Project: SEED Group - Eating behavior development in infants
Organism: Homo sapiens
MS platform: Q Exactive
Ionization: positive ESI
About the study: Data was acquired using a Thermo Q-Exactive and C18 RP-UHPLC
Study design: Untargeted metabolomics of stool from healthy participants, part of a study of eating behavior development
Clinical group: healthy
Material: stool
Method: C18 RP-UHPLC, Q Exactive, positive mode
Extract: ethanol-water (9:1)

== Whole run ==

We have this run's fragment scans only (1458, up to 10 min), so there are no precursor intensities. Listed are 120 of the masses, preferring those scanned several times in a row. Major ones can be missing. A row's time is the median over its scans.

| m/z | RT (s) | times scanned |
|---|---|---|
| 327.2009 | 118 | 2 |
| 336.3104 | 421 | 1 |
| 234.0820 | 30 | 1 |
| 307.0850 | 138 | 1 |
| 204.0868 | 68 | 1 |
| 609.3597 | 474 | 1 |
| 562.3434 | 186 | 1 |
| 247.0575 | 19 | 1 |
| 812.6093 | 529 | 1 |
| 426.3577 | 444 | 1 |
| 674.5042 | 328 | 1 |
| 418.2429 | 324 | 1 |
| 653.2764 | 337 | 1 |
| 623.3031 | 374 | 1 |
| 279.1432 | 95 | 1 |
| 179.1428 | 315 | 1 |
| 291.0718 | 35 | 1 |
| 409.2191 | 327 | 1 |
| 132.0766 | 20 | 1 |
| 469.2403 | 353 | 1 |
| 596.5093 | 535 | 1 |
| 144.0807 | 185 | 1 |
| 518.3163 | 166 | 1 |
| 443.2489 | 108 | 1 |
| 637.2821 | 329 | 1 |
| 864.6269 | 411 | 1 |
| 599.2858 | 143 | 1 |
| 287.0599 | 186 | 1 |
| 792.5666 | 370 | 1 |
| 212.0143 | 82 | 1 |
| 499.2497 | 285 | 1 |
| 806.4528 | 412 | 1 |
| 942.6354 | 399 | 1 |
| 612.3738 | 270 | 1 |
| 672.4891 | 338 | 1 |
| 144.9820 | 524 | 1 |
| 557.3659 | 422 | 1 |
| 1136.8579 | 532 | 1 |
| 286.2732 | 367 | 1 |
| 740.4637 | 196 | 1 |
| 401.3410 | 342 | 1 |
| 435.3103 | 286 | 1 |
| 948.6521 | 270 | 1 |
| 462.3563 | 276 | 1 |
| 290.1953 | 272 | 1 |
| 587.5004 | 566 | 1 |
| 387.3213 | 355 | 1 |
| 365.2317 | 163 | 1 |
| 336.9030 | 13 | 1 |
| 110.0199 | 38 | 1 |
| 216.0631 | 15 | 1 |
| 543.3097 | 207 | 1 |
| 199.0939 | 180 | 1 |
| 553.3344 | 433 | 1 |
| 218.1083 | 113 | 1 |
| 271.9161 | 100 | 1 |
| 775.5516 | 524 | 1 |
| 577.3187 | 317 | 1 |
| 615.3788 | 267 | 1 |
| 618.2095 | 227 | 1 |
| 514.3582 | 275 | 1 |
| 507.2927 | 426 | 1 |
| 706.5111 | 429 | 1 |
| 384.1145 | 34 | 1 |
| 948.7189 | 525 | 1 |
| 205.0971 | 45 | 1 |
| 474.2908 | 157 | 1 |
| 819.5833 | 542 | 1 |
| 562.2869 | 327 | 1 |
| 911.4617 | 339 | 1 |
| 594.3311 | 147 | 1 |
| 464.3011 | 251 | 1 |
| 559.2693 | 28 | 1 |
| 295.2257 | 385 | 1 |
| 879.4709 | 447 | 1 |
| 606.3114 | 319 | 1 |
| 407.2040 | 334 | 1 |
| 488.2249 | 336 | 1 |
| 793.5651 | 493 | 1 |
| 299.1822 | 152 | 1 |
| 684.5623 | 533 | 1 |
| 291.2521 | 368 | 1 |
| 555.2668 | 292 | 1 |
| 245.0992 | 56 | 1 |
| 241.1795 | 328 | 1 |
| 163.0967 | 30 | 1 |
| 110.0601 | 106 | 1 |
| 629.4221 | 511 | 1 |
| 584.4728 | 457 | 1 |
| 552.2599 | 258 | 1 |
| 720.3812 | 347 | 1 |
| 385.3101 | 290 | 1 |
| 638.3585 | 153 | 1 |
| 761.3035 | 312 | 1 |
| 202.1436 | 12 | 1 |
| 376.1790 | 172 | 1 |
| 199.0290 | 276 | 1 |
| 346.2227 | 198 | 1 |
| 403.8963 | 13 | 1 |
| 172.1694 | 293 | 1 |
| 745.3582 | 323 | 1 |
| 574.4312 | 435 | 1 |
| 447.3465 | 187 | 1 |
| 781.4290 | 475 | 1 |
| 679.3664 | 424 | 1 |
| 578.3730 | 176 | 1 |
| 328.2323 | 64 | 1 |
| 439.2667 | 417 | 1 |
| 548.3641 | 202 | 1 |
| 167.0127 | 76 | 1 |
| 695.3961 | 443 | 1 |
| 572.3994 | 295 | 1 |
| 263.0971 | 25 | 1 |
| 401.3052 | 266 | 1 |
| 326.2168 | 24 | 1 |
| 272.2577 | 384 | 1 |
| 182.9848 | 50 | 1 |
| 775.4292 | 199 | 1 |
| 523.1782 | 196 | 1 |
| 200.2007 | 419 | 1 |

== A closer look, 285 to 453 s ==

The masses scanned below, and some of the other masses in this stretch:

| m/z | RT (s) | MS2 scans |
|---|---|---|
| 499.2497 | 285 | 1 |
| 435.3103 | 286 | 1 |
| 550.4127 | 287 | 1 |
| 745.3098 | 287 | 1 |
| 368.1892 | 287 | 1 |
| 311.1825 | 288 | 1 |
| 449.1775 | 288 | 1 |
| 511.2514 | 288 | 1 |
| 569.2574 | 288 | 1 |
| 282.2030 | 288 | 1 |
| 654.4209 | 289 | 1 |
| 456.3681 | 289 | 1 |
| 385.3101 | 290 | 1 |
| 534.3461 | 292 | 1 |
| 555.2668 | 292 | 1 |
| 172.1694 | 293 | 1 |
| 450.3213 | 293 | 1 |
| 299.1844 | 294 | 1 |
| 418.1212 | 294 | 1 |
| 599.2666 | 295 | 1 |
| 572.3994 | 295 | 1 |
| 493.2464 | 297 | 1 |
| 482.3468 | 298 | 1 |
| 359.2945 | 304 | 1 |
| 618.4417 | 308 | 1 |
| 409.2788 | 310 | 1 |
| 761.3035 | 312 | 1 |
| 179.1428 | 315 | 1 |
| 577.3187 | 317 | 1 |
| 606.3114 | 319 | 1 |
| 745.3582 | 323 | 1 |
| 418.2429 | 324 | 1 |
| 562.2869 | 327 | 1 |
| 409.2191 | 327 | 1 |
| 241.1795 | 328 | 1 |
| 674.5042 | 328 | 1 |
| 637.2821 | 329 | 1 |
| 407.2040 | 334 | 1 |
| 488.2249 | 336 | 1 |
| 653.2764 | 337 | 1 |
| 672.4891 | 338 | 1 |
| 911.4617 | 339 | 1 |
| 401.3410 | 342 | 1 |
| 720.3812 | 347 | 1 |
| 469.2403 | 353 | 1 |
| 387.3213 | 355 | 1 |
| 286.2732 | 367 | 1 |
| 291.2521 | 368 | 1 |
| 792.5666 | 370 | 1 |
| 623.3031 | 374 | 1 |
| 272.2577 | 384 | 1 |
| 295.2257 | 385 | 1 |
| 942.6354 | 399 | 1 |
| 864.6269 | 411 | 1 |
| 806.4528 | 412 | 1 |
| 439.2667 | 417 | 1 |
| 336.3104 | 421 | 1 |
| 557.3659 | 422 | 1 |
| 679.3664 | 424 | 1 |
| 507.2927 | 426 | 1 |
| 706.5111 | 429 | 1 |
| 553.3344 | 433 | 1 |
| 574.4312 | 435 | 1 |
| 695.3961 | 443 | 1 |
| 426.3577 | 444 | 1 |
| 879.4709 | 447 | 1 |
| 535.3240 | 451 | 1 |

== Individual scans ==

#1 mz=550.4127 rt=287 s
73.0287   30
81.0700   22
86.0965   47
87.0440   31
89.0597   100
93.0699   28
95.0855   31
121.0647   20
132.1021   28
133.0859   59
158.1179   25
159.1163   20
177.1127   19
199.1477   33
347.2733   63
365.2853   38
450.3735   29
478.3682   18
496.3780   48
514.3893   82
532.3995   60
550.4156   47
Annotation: Tentative composition C32H56NO6+. A better scan would help confirm this. Confidence 0.72.
Peaks: m/z 550.4156 precursor | m/z 532.3995 C32H54NO5+ loss of H2O | m/z 514.3893 C32H52NO4+ loss of 2 H2O | m/z 496.3780 C32H50NO3+ loss of 3 H2O | m/z 478.3682 C32H48NO2+ | m/z 450.3735 C31H48NO+ | m/z 199.1477 C15H19+ | m/z 159.1163 C12H15+ | m/z 158.1179 C8H16NO2+ | m/z 132.1021 C6H14NO2+ | m/z 121.0647 C8H9O+ | m/z 95.0855 C7H11+ | m/z 93.0699 C7H9+ | m/z 87.0440 C4H7O2+ | m/z 86.0965 C5H12N+ | m/z 81.0700 C6H9+ | m/z 73.0287 C3H5O2+

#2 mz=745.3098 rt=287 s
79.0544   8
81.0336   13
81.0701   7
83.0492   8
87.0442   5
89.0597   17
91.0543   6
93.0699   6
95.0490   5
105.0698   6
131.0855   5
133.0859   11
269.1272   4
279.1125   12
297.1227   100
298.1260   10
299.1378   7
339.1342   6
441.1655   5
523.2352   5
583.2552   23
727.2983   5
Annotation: Tentative composition C39H45N4O11+. Confidence 0.56.
Peaks: m/z 727.2983 C39H43N4O10+ loss of H2O | m/z 583.2552 C33H35N4O6+ | m/z 523.2352 C31H31N4O4+ | m/z 441.1655 C23H25N2O7+ | m/z 339.1342 C19H19N2O4+ | m/z 299.1378 C17H19N2O3+ | m/z 297.1227 C17H17N2O3+ | m/z 279.1125 C17H15N2O2+ | m/z 269.1272 C16H17N2O2+ | m/z 131.0855 C10H11+ | m/z 105.0698 C8H9+ | m/z 95.0490 C6H7O+ | m/z 93.0699 C7H9+ | m/z 91.0543 C7H7+ | m/z 87.0442 C4H7O2+ | m/z 83.0492 C5H7O+ | m/z 81.0701 C6H9+ | m/z 81.0336 C5H5O+ | m/z 79.0544 C6H7+

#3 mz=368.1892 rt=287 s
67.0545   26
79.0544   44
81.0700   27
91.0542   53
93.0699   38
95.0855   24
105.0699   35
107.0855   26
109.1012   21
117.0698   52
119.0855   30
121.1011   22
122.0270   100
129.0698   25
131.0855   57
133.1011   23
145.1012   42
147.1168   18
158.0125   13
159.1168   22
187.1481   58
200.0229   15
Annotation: C19H30NO4S+; most likely C19H29NO4S as [M+H]+. No structure assigned. Confidence 0.80.
Peaks: m/z 187.1481 C14H19+ | m/z 159.1168 C12H15+ | m/z 147.1168 C11H15+ | m/z 145.1012 C11H13+ | m/z 131.0855 C10H11+ | m/z 129.0698 C10H9+ | m/z 122.0270 C3H8NO2S+ | m/z 119.0855 C9H11+ | m/z 117.0698 C9H9+ | m/z 109.1012 C8H13+ | m/z 107.0855 C8H11+ | m/z 105.0699 C8H9+ | m/z 95.0855 C7H11+ | m/z 93.0699 C7H9+ | m/z 91.0542 C7H7+ | m/z 81.0700 C6H9+ | m/z 79.0544 C6H7+ | m/z 67.0545 C5H7+

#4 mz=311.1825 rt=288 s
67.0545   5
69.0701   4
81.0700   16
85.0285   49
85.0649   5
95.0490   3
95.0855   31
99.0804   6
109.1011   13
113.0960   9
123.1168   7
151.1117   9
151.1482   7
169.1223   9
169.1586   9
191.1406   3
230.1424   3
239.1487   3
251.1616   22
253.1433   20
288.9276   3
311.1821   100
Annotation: C15H28NaO5+; most likely C15H28O5 as [M+Na]+. No structure assigned. A better scan would help confirm this. Confidence 0.77.
Peaks: m/z 311.1821 precursor | m/z 251.1616 C13H24NaO3+ loss of C2H4O2 | m/z 191.1406 C11H20NaO+ | m/z 169.1586 C11H21O+ | m/z 169.1223 C10H17O2+ | m/z 151.1482 C11H19+ | m/z 151.1117 C10H15O+ | m/z 123.1168 C9H15+ | m/z 113.0960 C7H13O+ | m/z 109.1011 C8H13+ | m/z 99.0804 C6H11O+ | m/z 95.0855 C7H11+ | m/z 95.0490 C6H7O+ | m/z 85.0649 C5H9O+ | m/z 85.0285 C4H5O2+ | m/z 81.0700 C6H9+ | m/z 69.0701 C5H9+ | m/z 67.0545 C5H7+

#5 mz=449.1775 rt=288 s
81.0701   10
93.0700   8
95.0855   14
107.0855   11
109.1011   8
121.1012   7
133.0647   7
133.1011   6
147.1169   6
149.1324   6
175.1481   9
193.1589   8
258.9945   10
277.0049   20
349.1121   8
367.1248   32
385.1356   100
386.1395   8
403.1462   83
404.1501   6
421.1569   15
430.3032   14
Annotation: Low-mass fragments fit 149.1324 C11H17+, 147.1169 C11H15+, 109.1011 C8H13+, 107.0855 C8H11+, 95.0855 C7H11+, 93.0700 C7H9+, 81.0701 C6H9+.

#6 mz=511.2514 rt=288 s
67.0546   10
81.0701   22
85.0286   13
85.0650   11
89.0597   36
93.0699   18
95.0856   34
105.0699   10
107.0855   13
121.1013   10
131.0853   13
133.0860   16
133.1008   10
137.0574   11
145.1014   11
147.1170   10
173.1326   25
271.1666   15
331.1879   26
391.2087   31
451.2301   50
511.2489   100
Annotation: C24H40NaO10+; most likely C24H40O10 as [M+Na]+. No structure assigned. A better scan would help confirm this. Confidence 0.76.
Peaks: m/z 511.2489 precursor | m/z 451.2301 C22H36NaO8+ loss of C2H4O2 | m/z 391.2087 C20H32NaO6+ | m/z 331.1879 C18H28NaO4+ | m/z 271.1666 C16H24NaO2+ | m/z 173.1326 C13H17+ | m/z 147.1170 C11H15+ | m/z 145.1014 C11H13+ | m/z 137.0574 C6H10NaO2+ | m/z 131.0853 C10H11+ | m/z 107.0855 C8H11+ | m/z 105.0699 C8H9+ | m/z 95.0856 C7H11+ | m/z 93.0699 C7H9+ | m/z 89.0597 C4H9O2+ | m/z 85.0650 C5H9O+ | m/z 85.0286 C4H5O2+ | m/z 81.0701 C6H9+ | m/z 67.0546 C5H7+

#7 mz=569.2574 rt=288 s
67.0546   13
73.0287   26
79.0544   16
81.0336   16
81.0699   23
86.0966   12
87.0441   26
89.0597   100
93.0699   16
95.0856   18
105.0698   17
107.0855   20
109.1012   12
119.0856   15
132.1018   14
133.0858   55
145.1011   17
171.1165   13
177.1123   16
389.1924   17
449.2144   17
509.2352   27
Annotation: Mass differences fit C2H4O2 to 509.2352. Low-mass fragments fit 171.1165 C13H15+, 145.1011 C11H13+, 132.1018 C6H14NO2+, 119.0856 C9H11+, 109.1012 C8H13+, 107.0855 C8H11+, 105.0698 C8H9+, 95.0856 C7H11+, 93.0699 C7H9+, 89.0597 C4H9O2+, 87.0441 C4H7O2+, 86.0966 C5H12N+, 81.0699 C6H9+, 81.0336 C5H5O+, 79.0544 C6H7+, 73.0287 C3H5O2+, 67.0546 C5H7+. Commonly read as 89.0597 (polyethylene glycol unit), though other structures fit.

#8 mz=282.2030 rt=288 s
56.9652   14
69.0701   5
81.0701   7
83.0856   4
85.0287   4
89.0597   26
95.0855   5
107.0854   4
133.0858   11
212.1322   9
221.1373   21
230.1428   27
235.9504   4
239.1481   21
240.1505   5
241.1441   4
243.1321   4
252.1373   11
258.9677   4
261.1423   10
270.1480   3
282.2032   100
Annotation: Low-mass fragments fit 89.0597 C4H9O2+, 83.0856 C6H11+, 81.0701 C6H9+, 69.0701 C5H9+. Commonly read as 89.0597 (polyethylene glycol unit), though other structures fit.

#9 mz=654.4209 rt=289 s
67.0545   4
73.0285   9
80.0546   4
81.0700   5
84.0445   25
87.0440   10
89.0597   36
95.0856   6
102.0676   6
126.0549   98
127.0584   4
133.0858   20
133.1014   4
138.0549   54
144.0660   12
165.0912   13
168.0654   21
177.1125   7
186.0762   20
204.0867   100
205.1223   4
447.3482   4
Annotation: C35H60NO10+; most likely C35H59NO10 as [M+H]+. No structure assigned. Confidence 0.70.
Peaks: m/z 204.0867 C8H14NO5+ | m/z 186.0762 C8H12NO4+ | m/z 168.0654 C8H10NO3+ | m/z 165.0912 C10H13O2+ | m/z 144.0660 C6H10NO3+ | m/z 138.0549 C7H8NO2+ | m/z 126.0549 C6H8NO2+ | m/z 95.0856 C7H11+ | m/z 87.0440 C4H7O2+ | m/z 84.0445 C4H6NO+ | m/z 81.0700 C6H9+ | m/z 73.0285 C3H5O2+ | m/z 67.0545 C5H7+

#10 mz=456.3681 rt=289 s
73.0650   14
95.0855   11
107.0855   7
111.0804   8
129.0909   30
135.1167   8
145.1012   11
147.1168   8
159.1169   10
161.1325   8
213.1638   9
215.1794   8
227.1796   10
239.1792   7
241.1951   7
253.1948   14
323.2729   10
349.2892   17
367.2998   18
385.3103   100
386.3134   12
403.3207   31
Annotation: [M+NH4]+ of C26H46O5; a weak lead is CC(O)C(O)CCC(C)C1CCC2C3C(O)CC4CC(O)CCC4(C)C3CC(O)C12C or something close to it. Confidence 0.52.
Peaks: m/z 403.3207 C26H43O3+ loss of 2 H2O + NH3 | m/z 385.3103 C26H41O2+ | m/z 367.2998 C26H39O+ | m/z 323.2729 C24H35+ | m/z 241.1951 C18H25+ | m/z 239.1792 C18H23+ | m/z 227.1796 C17H23+ | m/z 215.1794 C16H23+ | m/z 213.1638 C16H21+ | m/z 161.1325 C12H17+ | m/z 159.1169 C12H15+ | m/z 147.1168 C11H15+ | m/z 145.1012 C11H13+ | m/z 135.1167 C10H15+ | m/z 129.0909 C7H13O2+ | m/z 111.0804 C7H11O+ | m/z 107.0855 C8H11+ | m/z 95.0855 C7H11+ | m/z 73.0650 C4H9O+
Candidates for C26H46O5 [M+NH4]+, with the chance of each: CC(O)C(O)CCC(C)C1CCC2C3C(O)CC4CC(O)CCC4(C)C3CC(O)C12C 0.22 | CC(CCC(O)CCO)C1CCC2C3C(O)CC4CC(O)CCC4(C)C3CC(O)C12C 0.13 | none of these 0.65

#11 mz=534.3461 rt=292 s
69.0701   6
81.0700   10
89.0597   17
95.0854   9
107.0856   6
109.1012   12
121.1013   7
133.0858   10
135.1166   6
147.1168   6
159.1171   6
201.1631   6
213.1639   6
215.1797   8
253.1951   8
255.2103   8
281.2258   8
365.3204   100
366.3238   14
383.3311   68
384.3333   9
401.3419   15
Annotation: Ion formula C27H52NO7S+; adduct and structure open. A better scan would help confirm this.

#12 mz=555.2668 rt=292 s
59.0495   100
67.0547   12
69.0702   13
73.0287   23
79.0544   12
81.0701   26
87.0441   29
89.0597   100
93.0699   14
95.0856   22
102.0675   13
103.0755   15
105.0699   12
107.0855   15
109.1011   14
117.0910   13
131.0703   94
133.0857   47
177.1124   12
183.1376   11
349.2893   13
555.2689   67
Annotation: Low-mass fragments fit 131.0703 C6H11O3+, 117.0910 C6H13O2+, 109.1011 C8H13+, 107.0855 C8H11+, 105.0699 C8H9+, 103.0755 C5H11O2+, 95.0856 C7H11+, 93.0699 C7H9+, 89.0597 C4H9O2+, 87.0441 C4H7O2+, 81.0701 C6H9+, 79.0544 C6H7+, 73.0287 C3H5O2+, 69.0702 C5H9+, 67.0547 C5H7+, 59.0495 C3H7O+. Commonly read as 89.0597 (polyethylene glycol unit), though other structures fit.

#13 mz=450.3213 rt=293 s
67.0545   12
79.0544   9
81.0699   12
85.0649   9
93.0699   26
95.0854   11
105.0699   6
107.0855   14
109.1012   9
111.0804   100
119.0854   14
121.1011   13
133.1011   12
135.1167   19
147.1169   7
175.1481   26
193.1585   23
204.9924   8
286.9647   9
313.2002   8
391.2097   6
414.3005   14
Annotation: C26H44NO5+; most likely C26H43NO5 as [M+H]+. No structure assigned. Confidence 0.81. Likely class: Steroids and steroid derivatives.
Peaks: m/z 414.3005 C26H40NO3+ loss of 2 H2O | m/z 313.2002 C17H29O5+ | m/z 193.1585 C13H21O+ | m/z 175.1481 C13H19+ | m/z 147.1169 C11H15+ | m/z 135.1167 C10H15+ | m/z 119.0854 C9H11+ | m/z 111.0804 C7H11O+ | m/z 109.1012 C8H13+ | m/z 107.0855 C8H11+ | m/z 105.0699 C8H9+ | m/z 95.0854 C7H11+ | m/z 93.0699 C7H9+ | m/z 85.0649 C5H9O+ | m/z 81.0699 C6H9+ | m/z 79.0544 C6H7+ | m/z 67.0545 C5H7+
Candidates for C26H43NO5 [M+H]+, with the chance of each: glycodeoxycholic acid, CC(CCC(=O)NCC(=O)O)C1CCC2C3CCC4CC(O)CCC4(C)C3CC(O)C12C 0.08 | Glycoursodeoxycholic acid, CC(CCC(=O)NCC(=O)O)C1CCC2C3C(O)CC4CC(O)CCC4(C)C3CCC12C 0.04 | Glycohyodeoxycholic acid, CC(CCC(=O)NCC(=O)O)C1CCC2C3CC(O)C4CC(O)CCC4(C)C3CCC12C 0.04 | none of these 0.84

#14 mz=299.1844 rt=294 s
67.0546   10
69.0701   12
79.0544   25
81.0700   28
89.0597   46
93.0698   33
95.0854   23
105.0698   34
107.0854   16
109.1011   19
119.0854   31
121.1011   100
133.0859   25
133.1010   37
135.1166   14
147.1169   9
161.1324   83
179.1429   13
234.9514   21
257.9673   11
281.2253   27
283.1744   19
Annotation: Tentative composition C16H27O5+. A better scan would help confirm this. Confidence 0.73.
Peaks: m/z 179.1429 C12H19O+ | m/z 161.1324 C12H17+ | m/z 147.1169 C11H15+ | m/z 135.1166 C10H15+ | m/z 119.0854 C9H11+ | m/z 109.1011 C8H13+ | m/z 107.0854 C8H11+ | m/z 105.0698 C8H9+ | m/z 95.0854 C7H11+ | m/z 93.0698 C7H9+ | m/z 89.0597 C4H9O2+ | m/z 81.0700 C6H9+ | m/z 79.0544 C6H7+ | m/z 69.0701 C5H9+ | m/z 67.0546 C5H7+

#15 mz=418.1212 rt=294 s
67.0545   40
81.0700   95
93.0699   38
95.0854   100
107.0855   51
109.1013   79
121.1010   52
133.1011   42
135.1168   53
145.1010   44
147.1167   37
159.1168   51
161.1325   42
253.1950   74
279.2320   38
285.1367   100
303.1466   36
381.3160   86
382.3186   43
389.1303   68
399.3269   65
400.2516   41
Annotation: Low-mass fragments fit 161.1325 C12H17+, 159.1168 C12H15+, 147.1167 C11H15+, 145.1010 C11H13+, 135.1168 C10H15+, 109.1013 C8H13+, 107.0855 C8H11+, 95.0854 C7H11+, 93.0699 C7H9+, 81.0700 C6H9+, 67.0545 C5H7+. Candidate ion formulas, none certain: C23H20N3O3S+, score 0.21.

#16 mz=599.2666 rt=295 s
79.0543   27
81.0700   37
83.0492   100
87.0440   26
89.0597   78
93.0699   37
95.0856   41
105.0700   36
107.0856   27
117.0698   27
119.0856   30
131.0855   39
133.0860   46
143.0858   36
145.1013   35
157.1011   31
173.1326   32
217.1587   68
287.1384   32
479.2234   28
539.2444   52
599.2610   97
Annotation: Mass differences fit C2H4O2 to 539.2444. Low-mass fragments fit 173.1326 C13H17+, 157.1011 C12H13+, 145.1013 C11H13+, 143.0858 C11H11+, 131.0855 C10H11+, 119.0856 C9H11+, 117.0698 C9H9+, 107.0856 C8H11+, 105.0700 C8H9+, 95.0856 C7H11+, 93.0699 C7H9+, 89.0597 C4H9O2+, 87.0440 C4H7O2+, 83.0492 C5H7O+, 81.0700 C6H9+, 79.0543 C6H7+. Commonly read as 89.0597 (polyethylene glycol unit), though other structures fit. Candidate ion formulas, none certain: C24H43N2O15+, score 0.15; C27H44NaO13+, score 0.11.

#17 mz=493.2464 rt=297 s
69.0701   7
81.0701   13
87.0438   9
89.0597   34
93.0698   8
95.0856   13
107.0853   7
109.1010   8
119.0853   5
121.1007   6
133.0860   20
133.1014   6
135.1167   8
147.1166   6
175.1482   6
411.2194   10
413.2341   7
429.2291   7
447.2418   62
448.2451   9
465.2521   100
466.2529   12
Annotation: Mass differences fit CO to 465.2521, CH2O2 to 447.2418. Low-mass fragments fit 147.1166 C11H15+, 135.1167 C10H15+, 119.0853 C9H11+, 109.1010 C8H13+, 107.0853 C8H11+, 95.0856 C7H11+, 93.0698 C7H9+, 89.0597 C4H9O2+, 87.0438 C4H7O2+, 81.0701 C6H9+, 69.0701 C5H9+. Commonly read as 89.0597 (polyethylene glycol unit), though other structures fit. Candidate ion formulas, none certain: C23H41O9S+, score 0.18.

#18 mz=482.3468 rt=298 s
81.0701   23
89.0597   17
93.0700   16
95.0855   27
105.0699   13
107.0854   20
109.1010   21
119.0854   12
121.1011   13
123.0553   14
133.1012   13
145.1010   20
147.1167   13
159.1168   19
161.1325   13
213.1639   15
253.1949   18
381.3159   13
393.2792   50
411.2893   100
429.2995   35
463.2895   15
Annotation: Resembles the [M+NH4]+ spectrum of trihydroxycholestanoic acid (CC(CCCC(C)C1CCC2C3C(O)CC4CC(O)CCC4(C)C3CC(O)C12C)C(=O)O, m/z 468.3684); the precursor differs by +O -H2. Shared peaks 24, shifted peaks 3. Ion C27H48NO6+, neutral C27H44O6. The link is tentative.
Peaks: m/z 429.2995 C27H41O4+ loss of 2 H2O + NH3 | m/z 411.2893 C27H39O3+ | m/z 393.2792 C27H37O2+ | m/z 253.1949 C19H25+ | m/z 213.1639 C16H21+ | m/z 161.1325 C12H17+ | m/z 159.1168 C12H15+ | m/z 147.1167 C11H15+ | m/z 145.1010 C11H13+ | m/z 119.0854 C9H11+ | m/z 109.1010 C8H13+ | m/z 107.0854 C8H11+ | m/z 105.0699 C8H9+ | m/z 95.0855 C7H11+ | m/z 93.0700 C7H9+ | m/z 81.0701 C6H9+

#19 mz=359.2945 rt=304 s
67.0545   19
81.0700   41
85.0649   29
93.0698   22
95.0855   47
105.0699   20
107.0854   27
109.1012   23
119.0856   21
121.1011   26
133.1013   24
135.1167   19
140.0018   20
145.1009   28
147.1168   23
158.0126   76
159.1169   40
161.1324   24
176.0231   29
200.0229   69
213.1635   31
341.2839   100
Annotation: Ion formula C24H39O2+; adduct and structure open. Confidence 0.97. Likely class: Steroids and steroid derivatives.
Peaks: m/z 341.2839 C24H37O+ loss of H2O | m/z 213.1635 C16H21+ | m/z 161.1324 C12H17+ | m/z 159.1169 C12H15+ | m/z 147.1168 C11H15+ | m/z 145.1009 C11H13+ | m/z 135.1167 C10H15+ | m/z 119.0856 C9H11+ | m/z 109.1012 C8H13+ | m/z 107.0854 C8H11+ | m/z 105.0699 C8H9+ | m/z 95.0855 C7H11+ | m/z 93.0698 C7H9+ | m/z 85.0649 C5H9O+ | m/z 81.0700 C6H9+ | m/z 67.0545 C5H7+
Candidates for C24H38O2 [M+H]+, with the chance of each: CC(CCC=O)C1CCC2C3CC=C4CC(O)CCC4(C)C3CCC12C 0.19 | CC(=O)CCCC1CCC2C3CC=C4CC(O)CCC4(C)C3CCC12C 0.11 | none of these 0.70

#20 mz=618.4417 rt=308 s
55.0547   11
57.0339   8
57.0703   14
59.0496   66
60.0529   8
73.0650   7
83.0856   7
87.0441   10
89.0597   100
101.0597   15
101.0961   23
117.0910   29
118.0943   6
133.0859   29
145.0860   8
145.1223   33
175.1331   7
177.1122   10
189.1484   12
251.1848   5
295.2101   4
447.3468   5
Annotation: C29H64NO12+; most likely C29H60O12 as [M+NH4]+. No structure assigned. Confidence 0.99.
Peaks: m/z 295.2101 C14H31O6+ | m/z 251.1848 C12H27O5+ | m/z 189.1484 C10H21O3+ | m/z 177.1122 C8H17O4+ | m/z 175.1331 C9H19O3+ | m/z 145.1223 C8H17O2+ | m/z 145.0860 C7H13O3+ | m/z 117.0910 C6H13O2+ | m/z 101.0961 C6H13O+ | m/z 101.0597 C5H9O2+ | m/z 89.0597 C4H9O2+ | m/z 87.0441 C4H7O2+ | m/z 83.0856 C6H11+ | m/z 73.0650 C4H9O+ | m/z 59.0496 C3H7O+ | m/z 57.0703 C4H9+ | m/z 57.0339 C3H5O+ | m/z 55.0547 C4H7+

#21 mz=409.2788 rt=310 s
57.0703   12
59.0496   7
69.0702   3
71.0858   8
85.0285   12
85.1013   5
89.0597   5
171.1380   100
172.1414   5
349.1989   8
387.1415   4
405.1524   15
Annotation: C20H41O8+; most likely C20H40O8 as [M+H]+. No structure assigned. Confidence 0.93. Likely class: Fatty Acyls.
Peaks: m/z 171.1380 C10H19O2+ | m/z 89.0597 C4H9O2+ | m/z 85.1013 C6H13+ | m/z 85.0285 C4H5O2+ | m/z 71.0858 C5H11+ | m/z 59.0496 C3H7O+ | m/z 57.0703 C4H9+
Candidates for C20H40O8 [M+H]+, with the chance of each: CCCCC(CC)C(=O)OCCOCCOCCOCCOCCOCCO 0.22 | CCCCCCCC(=O)OCCOCCOCCOCCOCCOCCO 0.09 | none of these 0.69

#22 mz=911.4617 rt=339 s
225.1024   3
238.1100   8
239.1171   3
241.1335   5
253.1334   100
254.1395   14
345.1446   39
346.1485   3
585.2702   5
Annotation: Tentative composition C44H72NaO18+. Another ion of the same compound would help confirm this. Much of the strong signal is not assigned to this ion.

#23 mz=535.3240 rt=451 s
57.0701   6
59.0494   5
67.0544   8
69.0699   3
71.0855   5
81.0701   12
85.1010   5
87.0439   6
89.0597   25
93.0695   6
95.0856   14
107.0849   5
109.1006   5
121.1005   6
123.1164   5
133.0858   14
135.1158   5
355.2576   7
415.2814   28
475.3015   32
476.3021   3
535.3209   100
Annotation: Low-mass fragments fit 123.1164 C9H15+, 109.1006 C8H13+, 107.0849 C8H11+, 95.0856 C7H11+, 93.0695 C7H9+, 89.0597 C4H9O2+, 87.0439 C4H7O2+, 85.1010 C6H13+, 81.0701 C6H9+, 71.0855 C5H11+, 69.0699 C5H9+, 67.0544 C5H7+, 59.0494 C3H7O+, 57.0701 C4H9+. Commonly read as 89.0597 (polyethylene glycol unit), though other structures fit. Candidate ion formulas, none certain: C28H48NaO8+, score 0.18.

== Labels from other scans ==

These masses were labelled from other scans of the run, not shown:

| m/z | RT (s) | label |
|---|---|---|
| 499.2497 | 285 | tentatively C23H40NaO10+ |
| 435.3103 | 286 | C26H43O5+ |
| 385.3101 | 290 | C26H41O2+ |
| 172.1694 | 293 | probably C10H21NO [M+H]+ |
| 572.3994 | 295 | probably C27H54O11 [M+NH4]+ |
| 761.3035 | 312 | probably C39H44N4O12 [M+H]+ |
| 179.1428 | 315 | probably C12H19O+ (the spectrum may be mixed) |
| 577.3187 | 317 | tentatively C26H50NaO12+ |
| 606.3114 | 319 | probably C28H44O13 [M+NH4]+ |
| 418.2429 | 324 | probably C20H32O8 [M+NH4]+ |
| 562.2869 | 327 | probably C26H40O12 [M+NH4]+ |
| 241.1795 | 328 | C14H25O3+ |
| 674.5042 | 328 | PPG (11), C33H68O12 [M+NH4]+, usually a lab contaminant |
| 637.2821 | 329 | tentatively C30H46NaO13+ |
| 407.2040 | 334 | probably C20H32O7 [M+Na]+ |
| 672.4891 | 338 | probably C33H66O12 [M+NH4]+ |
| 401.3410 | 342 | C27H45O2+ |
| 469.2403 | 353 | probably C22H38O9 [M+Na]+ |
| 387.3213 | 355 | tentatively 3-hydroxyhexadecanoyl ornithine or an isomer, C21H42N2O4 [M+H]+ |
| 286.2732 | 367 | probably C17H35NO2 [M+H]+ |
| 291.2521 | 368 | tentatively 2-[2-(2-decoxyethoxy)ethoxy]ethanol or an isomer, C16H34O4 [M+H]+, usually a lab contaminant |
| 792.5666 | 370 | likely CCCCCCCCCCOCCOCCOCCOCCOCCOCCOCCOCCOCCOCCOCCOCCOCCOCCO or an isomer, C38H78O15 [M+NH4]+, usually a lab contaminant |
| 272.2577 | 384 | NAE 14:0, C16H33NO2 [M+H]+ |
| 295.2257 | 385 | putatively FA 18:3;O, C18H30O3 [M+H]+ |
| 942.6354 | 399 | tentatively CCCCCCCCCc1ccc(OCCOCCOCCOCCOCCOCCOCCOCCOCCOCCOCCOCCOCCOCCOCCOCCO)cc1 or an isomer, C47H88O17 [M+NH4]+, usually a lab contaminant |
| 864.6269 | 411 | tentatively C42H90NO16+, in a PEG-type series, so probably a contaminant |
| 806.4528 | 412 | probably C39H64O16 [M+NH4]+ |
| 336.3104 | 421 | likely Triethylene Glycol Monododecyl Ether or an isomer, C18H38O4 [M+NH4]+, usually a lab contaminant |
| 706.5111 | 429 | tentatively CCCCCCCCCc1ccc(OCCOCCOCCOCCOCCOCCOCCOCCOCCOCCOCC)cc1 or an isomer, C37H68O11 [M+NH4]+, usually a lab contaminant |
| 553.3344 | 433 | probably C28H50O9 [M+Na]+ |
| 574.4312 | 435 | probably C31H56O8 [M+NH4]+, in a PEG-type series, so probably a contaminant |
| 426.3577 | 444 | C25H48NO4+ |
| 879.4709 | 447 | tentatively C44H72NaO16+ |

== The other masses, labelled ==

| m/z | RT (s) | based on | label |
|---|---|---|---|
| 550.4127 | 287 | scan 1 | tentatively C32H56NO6+ |
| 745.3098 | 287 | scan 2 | tentatively C39H45N4O11+ |
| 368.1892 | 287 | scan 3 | probably C19H29NO4S [M+H]+ |
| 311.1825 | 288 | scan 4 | probably C15H28O5 [M+Na]+ |
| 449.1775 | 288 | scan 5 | unknown |
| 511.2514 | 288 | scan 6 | probably C24H40O10 [M+Na]+ |
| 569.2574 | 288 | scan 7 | unknown |
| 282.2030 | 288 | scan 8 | unknown |
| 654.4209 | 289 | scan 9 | probably C35H59NO10 [M+H]+ |
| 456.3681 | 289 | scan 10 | tentatively CC(O)C(O)CCC(C)C1CCC2C3C(O)CC4CC(O)CCC4(C)C3CC(O)C12C or an isomer, C26H46O5 [M+NH4]+ |
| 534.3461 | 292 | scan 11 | probably C27H52NO7S+ |
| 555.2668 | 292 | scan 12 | unknown |
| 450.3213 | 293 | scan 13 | probably C26H43NO5 [M+H]+ |
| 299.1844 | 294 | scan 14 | tentatively C16H27O5+ |
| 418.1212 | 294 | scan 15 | unknown |
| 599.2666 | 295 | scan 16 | unknown |
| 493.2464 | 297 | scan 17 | unknown |
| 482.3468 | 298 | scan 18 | probably C27H44O6 [M+NH4]+ |
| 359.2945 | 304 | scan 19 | C24H39O2+ |
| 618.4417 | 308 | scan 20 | probably C29H60O12 [M+NH4]+ |
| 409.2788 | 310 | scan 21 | probably C20H40O8 [M+H]+ |
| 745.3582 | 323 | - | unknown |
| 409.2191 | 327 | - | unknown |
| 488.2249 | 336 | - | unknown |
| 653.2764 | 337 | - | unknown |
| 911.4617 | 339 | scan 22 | tentatively C44H72NaO18+ (the spectrum may be mixed) |
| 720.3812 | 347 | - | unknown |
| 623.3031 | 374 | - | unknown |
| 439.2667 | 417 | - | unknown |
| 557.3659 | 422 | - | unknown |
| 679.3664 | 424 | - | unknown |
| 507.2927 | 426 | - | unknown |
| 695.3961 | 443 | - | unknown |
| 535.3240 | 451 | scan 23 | unknown |